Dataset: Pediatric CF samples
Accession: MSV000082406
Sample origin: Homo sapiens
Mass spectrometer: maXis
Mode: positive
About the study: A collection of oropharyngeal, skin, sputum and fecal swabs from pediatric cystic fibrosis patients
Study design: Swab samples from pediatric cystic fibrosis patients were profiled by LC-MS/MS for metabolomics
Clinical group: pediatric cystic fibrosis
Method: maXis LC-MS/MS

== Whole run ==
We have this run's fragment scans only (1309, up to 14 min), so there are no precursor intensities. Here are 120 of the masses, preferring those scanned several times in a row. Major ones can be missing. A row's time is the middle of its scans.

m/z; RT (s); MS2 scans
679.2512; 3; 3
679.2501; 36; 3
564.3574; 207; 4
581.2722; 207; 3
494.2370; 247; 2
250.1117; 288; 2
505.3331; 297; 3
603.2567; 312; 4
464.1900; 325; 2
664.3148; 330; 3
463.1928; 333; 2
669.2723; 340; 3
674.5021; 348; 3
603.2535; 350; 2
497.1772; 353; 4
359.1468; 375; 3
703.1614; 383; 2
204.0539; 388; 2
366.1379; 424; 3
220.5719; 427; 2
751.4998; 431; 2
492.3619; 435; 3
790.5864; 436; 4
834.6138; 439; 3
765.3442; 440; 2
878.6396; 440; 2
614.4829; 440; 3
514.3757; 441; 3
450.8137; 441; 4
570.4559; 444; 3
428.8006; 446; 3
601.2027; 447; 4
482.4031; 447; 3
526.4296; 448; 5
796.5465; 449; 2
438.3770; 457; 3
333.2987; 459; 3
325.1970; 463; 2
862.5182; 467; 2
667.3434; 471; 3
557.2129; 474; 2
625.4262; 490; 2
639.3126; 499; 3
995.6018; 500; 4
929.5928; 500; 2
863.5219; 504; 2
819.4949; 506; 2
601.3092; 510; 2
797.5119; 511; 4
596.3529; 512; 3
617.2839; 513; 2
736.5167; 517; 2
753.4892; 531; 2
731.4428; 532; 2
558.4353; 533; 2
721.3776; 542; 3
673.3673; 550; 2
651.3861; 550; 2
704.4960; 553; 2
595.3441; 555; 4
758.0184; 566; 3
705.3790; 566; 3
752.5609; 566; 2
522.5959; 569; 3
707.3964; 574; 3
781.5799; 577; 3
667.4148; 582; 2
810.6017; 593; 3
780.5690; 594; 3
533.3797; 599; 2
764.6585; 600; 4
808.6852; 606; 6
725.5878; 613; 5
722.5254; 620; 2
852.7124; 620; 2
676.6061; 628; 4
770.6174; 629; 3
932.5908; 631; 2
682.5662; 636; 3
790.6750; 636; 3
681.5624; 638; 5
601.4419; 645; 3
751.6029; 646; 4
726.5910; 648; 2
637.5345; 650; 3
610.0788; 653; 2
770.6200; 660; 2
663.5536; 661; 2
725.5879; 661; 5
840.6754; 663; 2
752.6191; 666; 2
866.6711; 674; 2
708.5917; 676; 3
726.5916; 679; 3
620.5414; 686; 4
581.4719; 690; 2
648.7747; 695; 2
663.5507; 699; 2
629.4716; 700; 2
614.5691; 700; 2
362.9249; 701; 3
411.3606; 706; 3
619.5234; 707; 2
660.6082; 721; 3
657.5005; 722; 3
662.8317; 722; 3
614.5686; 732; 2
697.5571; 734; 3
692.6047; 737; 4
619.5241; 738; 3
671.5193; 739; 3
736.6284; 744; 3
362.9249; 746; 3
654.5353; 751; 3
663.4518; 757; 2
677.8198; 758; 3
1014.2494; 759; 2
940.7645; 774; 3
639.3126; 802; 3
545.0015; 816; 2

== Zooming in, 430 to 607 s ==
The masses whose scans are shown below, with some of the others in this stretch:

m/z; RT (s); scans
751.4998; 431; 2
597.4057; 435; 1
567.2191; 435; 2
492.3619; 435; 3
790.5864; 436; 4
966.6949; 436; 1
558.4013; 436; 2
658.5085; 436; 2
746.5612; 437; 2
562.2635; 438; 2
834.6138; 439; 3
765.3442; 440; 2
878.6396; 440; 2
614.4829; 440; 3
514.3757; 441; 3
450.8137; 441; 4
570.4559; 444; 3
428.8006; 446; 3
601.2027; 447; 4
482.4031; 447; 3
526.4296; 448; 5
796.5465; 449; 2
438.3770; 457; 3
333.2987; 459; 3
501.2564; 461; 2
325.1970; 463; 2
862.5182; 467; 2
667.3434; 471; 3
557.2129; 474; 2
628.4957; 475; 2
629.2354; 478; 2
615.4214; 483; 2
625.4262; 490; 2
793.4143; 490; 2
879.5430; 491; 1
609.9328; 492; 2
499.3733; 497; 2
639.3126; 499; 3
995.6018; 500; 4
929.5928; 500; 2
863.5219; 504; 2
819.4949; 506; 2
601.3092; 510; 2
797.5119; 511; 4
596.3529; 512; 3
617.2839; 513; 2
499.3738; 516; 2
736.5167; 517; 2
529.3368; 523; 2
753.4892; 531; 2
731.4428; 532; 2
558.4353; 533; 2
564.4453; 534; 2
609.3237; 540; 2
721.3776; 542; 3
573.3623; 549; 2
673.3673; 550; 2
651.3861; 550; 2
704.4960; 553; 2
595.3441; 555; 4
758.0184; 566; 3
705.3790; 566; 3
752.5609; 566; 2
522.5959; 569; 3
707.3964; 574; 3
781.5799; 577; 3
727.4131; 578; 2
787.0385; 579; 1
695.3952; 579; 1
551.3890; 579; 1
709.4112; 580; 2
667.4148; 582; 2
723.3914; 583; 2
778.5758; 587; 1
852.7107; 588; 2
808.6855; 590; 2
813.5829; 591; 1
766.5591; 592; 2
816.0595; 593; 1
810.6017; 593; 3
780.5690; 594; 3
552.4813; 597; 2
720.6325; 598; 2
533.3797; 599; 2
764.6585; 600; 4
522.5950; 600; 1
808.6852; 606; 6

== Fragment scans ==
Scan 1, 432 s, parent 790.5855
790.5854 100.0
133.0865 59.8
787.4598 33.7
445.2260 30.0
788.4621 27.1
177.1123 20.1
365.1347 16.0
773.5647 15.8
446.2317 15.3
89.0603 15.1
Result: Tentative composition C39H84NO14+. This scan alone may not settle the call.

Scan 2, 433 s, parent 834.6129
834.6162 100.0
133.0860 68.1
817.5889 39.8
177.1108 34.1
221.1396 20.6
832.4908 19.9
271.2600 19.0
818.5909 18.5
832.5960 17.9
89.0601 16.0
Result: Tentative composition C41H88NO15+. This scan alone may not settle the call.
Peaks:
  m/z 89.0601 C4H9O2+
  m/z 133.0860 C6H13O3+
  m/z 177.1108 C8H17O4+
  m/z 221.1396 C13H19NO2+•
  m/z 817.5889 C41H85O15+
  m/z 834.6162 precursor

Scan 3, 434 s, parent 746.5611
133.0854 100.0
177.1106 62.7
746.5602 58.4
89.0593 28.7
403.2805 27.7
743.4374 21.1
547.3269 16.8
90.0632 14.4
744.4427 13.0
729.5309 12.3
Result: C37H80NO13+; most likely C37H76O13 as [M+NH4]+. No structure assigned.

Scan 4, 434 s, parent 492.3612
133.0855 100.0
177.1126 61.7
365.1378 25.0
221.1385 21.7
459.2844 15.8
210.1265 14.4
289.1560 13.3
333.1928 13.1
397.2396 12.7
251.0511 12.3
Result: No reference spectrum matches. No formula scored well. Low-mass fragments fit 133.0855 C6H13O3+.

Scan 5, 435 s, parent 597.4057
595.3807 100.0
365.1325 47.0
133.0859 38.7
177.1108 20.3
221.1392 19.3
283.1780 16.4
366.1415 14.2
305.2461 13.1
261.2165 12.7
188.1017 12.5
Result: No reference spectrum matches. No formula scored well. Low-mass fragments fit 133.0859 C6H13O3+.

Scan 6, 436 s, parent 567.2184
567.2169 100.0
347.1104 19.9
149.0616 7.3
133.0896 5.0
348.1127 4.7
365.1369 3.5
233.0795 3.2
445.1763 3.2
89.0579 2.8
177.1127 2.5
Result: Tentative composition C29H36NaO10+. This scan alone may not settle the call.
Peaks:
  m/z 233.0795 C13H13O4+
  m/z 365.1369 C22H21O5+
  m/z 567.2169 precursor

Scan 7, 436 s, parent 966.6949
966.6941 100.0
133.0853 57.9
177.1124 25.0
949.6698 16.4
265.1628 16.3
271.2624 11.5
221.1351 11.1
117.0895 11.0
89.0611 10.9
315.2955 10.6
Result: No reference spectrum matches. No formula scored well. Losses from the precursor: NH3 to 949.6698.

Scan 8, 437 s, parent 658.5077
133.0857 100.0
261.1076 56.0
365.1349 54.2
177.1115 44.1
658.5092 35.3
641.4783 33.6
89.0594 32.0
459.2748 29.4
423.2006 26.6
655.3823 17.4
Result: C33H72NO11+; most likely C33H68O11 as [M+NH4]+. No structure assigned.

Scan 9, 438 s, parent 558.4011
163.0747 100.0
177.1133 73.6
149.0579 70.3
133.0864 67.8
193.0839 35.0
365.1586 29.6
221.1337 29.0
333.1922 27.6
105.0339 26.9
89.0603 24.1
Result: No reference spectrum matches. No formula scored well. Low-mass fragments fit 89.0603 C4H9O2+.

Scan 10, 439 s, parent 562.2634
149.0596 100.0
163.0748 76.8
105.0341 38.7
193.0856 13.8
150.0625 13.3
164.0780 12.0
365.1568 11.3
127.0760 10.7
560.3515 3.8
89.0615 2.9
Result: C29H40NO10+; most likely C29H36O10 as [M+NH4]+. No structure assigned.
Peaks:
  m/z 105.0341 C7H5O+
  m/z 149.0596 C9H9O2+
  m/z 163.0748 C10H11O2+
  m/z 193.0856 C11H13O3+
  m/z 365.1568 C19H25O7+

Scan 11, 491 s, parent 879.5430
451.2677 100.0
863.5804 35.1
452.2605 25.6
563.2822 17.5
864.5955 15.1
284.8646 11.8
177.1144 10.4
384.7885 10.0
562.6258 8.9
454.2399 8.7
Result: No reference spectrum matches. No formula scored well.

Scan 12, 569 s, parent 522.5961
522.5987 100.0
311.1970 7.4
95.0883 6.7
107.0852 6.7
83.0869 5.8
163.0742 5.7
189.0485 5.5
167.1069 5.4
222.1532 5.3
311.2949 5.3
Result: Tentative composition C36H76N+.

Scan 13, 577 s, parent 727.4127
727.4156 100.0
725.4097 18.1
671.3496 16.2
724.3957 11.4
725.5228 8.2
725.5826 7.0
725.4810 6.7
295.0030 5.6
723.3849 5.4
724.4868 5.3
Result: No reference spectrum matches. No formula scored well. Losses from the precursor: C4H8 to 671.3496.

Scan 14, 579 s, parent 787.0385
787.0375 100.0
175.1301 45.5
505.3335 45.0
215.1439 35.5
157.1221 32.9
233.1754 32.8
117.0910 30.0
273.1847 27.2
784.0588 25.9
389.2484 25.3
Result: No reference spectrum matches. No formula scored well. Low-mass fragments fit 157.1221 C9H17O2+, 117.0910 C6H13O2+.

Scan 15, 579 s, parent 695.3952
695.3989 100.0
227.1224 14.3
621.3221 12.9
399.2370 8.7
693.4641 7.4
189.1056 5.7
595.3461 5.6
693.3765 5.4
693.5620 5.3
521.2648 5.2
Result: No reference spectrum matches. No formula scored well.

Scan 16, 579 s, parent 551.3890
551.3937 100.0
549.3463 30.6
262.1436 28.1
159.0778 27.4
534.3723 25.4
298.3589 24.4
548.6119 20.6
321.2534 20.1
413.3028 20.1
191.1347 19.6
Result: Tentative composition C30H56NaO7+. Another ion of the same compound would help confirm this.

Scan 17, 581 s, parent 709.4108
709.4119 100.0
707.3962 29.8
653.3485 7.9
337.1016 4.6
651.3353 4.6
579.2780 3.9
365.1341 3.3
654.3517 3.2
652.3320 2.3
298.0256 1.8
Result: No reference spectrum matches. Formula candidates: C31H66O15P+, score 0.10. Losses from the precursor: C4H8 to 653.3485.

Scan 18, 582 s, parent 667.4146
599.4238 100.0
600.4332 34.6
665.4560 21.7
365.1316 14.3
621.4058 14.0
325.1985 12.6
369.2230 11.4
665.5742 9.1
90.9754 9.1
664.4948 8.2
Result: Tentative composition C38H60NaO8+. This scan alone may not settle the call.
Peaks:
  m/z 369.2230 C18H34NaO6+

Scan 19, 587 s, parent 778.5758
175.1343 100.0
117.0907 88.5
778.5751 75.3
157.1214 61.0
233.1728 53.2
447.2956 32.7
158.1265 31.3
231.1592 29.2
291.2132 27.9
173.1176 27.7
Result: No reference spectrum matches. No formula scored well. Low-mass fragments fit 173.1176 C9H17O3+, 117.0907 C6H13O2+.

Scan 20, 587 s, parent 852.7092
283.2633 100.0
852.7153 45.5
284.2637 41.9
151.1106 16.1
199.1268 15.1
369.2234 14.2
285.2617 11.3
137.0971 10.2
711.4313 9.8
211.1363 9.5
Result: Tentative composition C54H94NO6+.
Peaks:
  m/z 151.1106 C10H15O+
  m/z 283.2633 C18H35O2+
  m/z 852.7153 precursor

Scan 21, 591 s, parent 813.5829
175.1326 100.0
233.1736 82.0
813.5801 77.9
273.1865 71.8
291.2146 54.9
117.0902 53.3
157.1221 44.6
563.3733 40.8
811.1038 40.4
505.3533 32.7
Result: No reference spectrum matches. No formula scored well. Low-mass fragments fit 157.1221 C9H17O2+.

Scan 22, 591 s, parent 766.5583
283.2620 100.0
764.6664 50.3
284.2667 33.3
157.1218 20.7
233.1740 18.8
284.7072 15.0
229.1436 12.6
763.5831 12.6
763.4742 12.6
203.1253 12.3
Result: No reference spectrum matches. No formula scored well. Low-mass fragments fit 157.1218 C9H17O2+.

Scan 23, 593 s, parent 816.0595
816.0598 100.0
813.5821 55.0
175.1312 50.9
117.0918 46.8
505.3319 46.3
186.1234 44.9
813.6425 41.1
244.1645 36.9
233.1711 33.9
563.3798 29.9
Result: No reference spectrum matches. No formula scored well.

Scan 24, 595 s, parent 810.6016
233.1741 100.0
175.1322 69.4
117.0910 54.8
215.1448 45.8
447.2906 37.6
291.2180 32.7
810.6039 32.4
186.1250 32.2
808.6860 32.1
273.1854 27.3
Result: Tentatively the lipid PC 38:4 (C46H84NO8P, [M+H]+). This scan alone may not settle the call.
Peaks:
  m/z 117.0910 C6H13O2+
  m/z 175.1322 C9H19O3+
  m/z 233.1741 C12H25O4+
  m/z 273.1854 C18H25O2+
  m/z 291.2180 C18H29NO2+•
  m/z 447.2906 C26H42NO3P+•
  m/z 810.6039 precursor

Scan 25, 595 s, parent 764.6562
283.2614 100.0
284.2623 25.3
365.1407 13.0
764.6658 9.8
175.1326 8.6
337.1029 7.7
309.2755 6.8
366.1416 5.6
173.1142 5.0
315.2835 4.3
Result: Tentative composition C43H90NO9+. This scan alone may not settle the call.
Possible structures for C43H86O9 [M+NH4]+ (probability):
  0.34 CCCCCCCCCCCCCCCC(=O)OCCOCCOCCOCCOCCOCCOCCOCCCCCCCCCCCCC
  0.66 other
Peaks:
  m/z 175.1326 C9H19O3+
  m/z 283.2614 C18H35O2+
  m/z 764.6658 precursor

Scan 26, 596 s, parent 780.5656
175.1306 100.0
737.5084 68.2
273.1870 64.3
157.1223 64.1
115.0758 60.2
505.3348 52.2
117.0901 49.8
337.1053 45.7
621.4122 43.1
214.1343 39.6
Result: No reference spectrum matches. No formula scored well. Low-mass fragments fit 157.1223 C9H17O2+, 115.0758 C6H11O2+.

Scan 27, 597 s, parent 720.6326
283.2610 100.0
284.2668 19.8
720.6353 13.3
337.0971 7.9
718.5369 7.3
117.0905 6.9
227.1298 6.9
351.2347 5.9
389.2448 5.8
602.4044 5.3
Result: [M+NH4]+ of C41H82O8; a weak lead is CCCCCCCCCCCCCCCC(=O)OCCOCCOCCOCCOCCOCCOCCCCCCCCCCCCC or something close to it. This scan alone may not settle the call.
Peaks:
  m/z 117.0905 C6H13O2+
  m/z 283.2610 C18H35O2+
  m/z 720.6353 precursor

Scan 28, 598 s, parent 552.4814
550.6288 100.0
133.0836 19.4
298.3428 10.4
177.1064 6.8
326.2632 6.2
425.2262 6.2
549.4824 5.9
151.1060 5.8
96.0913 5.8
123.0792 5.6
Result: Tentative composition C30H66NO7+. This spectrum alone may not be enough to confirm it. Much of the strong signal is not assigned to this ion.

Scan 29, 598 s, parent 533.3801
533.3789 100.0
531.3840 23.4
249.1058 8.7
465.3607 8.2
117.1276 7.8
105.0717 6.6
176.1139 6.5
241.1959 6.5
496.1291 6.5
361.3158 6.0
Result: Tentative composition C30H54NaO6+. Another ion of the same compound would help confirm this.

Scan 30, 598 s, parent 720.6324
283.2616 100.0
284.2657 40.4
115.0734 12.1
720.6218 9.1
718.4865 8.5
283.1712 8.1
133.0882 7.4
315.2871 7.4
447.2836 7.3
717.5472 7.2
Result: [M+NH4]+ of C41H82O8; a weak lead is CCCCCCCCCCCCCCCC(=O)OCCOCCOCCOCCOCCOCCOCCCCCCCCCCCCC or something close to it. This scan alone may not settle the call.
Peaks:
  m/z 283.2616 C18H35O2+
  m/z 315.2871 C19H39O3+

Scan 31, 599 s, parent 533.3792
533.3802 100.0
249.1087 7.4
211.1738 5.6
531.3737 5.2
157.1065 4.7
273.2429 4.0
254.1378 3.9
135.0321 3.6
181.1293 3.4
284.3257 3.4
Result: Tentative composition C30H54NaO6+. Another ion of the same compound would help confirm this.

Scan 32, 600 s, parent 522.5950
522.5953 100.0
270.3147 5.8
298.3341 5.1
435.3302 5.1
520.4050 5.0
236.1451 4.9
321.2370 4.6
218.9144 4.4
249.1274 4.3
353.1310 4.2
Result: Tentative composition C36H76N+.

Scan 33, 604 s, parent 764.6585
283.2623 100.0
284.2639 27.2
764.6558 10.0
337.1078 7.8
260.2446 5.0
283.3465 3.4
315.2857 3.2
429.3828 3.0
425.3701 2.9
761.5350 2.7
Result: [M+NH4]+ of C43H86O9; a weak lead is CCCCCCCCCCCCCCCC(=O)OCCOCCOCCOCCOCCOCCOCCOCCCCCCCCCCCCC or something close to it.
Peaks:
  m/z 283.2623 C18H35O2+
  m/z 764.6558 precursor

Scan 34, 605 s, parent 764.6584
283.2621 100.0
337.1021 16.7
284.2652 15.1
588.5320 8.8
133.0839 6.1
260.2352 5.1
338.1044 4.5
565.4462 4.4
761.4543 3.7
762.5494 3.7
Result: Tentative composition C43H90NO9+.
Possible structures for C43H86O9 [M+NH4]+ (probability):
  0.54 CCCCCCCCCCCCCCCC(=O)OCCOCCOCCOCCOCCOCCOCCOCCCCCCCCCCCCC
  0.46 other
Peaks:
  m/z 260.2352 C18H30N+
  m/z 283.2621 C18H35O2+

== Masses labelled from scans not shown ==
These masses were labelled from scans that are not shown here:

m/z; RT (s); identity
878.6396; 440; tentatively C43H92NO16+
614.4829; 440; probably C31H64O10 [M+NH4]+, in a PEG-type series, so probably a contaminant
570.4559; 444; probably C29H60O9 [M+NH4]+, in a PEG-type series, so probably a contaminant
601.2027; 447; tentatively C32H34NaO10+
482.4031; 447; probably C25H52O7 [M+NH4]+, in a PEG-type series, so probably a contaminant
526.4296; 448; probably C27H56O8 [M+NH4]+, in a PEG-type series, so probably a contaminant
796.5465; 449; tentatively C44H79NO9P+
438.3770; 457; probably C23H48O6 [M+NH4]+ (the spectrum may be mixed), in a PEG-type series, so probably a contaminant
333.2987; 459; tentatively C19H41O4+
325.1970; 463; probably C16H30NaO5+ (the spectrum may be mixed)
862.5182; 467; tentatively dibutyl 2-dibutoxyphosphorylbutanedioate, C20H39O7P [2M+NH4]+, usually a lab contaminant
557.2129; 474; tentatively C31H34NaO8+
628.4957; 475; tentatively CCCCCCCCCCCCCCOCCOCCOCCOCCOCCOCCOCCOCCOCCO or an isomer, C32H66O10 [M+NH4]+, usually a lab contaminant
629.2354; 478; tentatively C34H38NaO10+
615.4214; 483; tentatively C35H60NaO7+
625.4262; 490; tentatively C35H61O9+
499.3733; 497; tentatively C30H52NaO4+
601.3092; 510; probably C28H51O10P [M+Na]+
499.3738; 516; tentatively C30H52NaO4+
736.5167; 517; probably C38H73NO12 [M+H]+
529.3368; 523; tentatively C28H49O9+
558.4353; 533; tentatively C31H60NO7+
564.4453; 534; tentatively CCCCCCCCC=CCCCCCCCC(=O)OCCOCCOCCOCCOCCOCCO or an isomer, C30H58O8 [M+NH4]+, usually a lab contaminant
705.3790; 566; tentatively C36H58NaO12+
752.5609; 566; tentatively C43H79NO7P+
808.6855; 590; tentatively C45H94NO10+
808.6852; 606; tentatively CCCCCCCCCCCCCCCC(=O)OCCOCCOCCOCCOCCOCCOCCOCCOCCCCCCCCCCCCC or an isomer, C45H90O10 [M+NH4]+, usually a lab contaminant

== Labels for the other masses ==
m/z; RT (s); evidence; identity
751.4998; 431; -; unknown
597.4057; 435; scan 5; unknown
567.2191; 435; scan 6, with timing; probably [M+Na]+ of the molecule that gives 562.2635 (C29H36O10)
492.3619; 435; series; likely a PEG-type polymer or detergent, in a series 44.026 Da apart in neutral mass
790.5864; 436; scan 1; tentatively C39H84NO14+
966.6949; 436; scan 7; unknown
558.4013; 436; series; likely a PEG-type polymer or detergent, in a series 44.026 Da apart in neutral mass
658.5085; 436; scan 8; probably C33H68O11 [M+NH4]+, in a PEG-type series, so probably a contaminant
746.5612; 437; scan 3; probably C37H76O13 [M+NH4]+
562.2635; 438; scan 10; probably C29H36O10 [M+NH4]+
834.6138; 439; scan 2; tentatively C41H88NO15+
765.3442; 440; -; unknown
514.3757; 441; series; likely a PEG-type polymer or detergent, in a series 44.026 Da apart in neutral mass
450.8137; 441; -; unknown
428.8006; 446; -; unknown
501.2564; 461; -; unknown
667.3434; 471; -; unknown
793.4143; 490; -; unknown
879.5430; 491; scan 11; unknown
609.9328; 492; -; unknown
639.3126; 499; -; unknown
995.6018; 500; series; likely a PEG-type polymer or detergent, in a series 44.026 Da apart in neutral mass
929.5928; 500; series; likely a PEG-type polymer or detergent, in a series 44.026 Da apart in neutral mass
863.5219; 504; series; likely a PEG-type polymer or detergent, in a series 44.026 Da apart in neutral mass
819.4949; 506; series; likely a PEG-type polymer or detergent, in a series 44.026 Da apart in neutral mass
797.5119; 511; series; likely a PEG-type polymer or detergent, in a series 44.026 Da apart in neutral mass
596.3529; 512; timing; probably [M+NH4]+ of the molecule that gives 601.3092 (C28H51O10P)
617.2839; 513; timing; probably [M+K]+ of the molecule that gives 601.3092 (C28H51O10P)
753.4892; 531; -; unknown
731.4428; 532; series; likely a PEG-type polymer or detergent, in a series 44.026 Da apart in neutral mass
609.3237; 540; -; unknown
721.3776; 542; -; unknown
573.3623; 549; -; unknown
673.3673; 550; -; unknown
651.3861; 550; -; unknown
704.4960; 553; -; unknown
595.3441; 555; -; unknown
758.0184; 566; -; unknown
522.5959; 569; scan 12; tentatively C36H76N+
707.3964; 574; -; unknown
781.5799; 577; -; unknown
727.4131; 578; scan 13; unknown
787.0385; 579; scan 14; unknown
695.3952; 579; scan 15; unknown
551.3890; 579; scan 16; tentatively C30H56NaO7+
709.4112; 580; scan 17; unknown
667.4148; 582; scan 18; tentatively C38H60NaO8+
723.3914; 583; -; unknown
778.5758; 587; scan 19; unknown
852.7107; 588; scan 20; tentatively C54H94NO6+
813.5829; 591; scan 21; unknown
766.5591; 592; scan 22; unknown
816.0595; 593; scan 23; unknown
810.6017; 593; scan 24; tentatively PC 38:4, C46H84NO8P [M+H]+
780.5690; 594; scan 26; unknown
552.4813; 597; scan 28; tentatively C30H66NO7+ (the spectrum may be mixed)
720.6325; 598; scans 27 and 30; tentatively CCCCCCCCCCCCCCCC(=O)OCCOCCOCCOCCOCCOCCOCCCCCCCCCCCCC or an isomer, C41H82O8 [M+NH4]+, usually a lab contaminant
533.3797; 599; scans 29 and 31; tentatively C30H54NaO6+
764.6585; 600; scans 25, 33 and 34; tentatively CCCCCCCCCCCCCCCC(=O)OCCOCCOCCOCCOCCOCCOCCOCCCCCCCCCCCCC or an isomer, C43H86O9 [M+NH4]+, usually a lab contaminant
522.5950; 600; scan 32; tentatively C36H76N+

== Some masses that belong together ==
- At 438 s, 2 masses probably come from one molecule, C29H36O10: 562.2635 [M+NH4]+ and 567.2191 [M+Na]+.
- At 510 s, 3 masses probably come from one molecule, C28H51O10P: 601.3092 [M+Na]+, 596.3529 [M+NH4]+ and 617.2839 [M+K]+.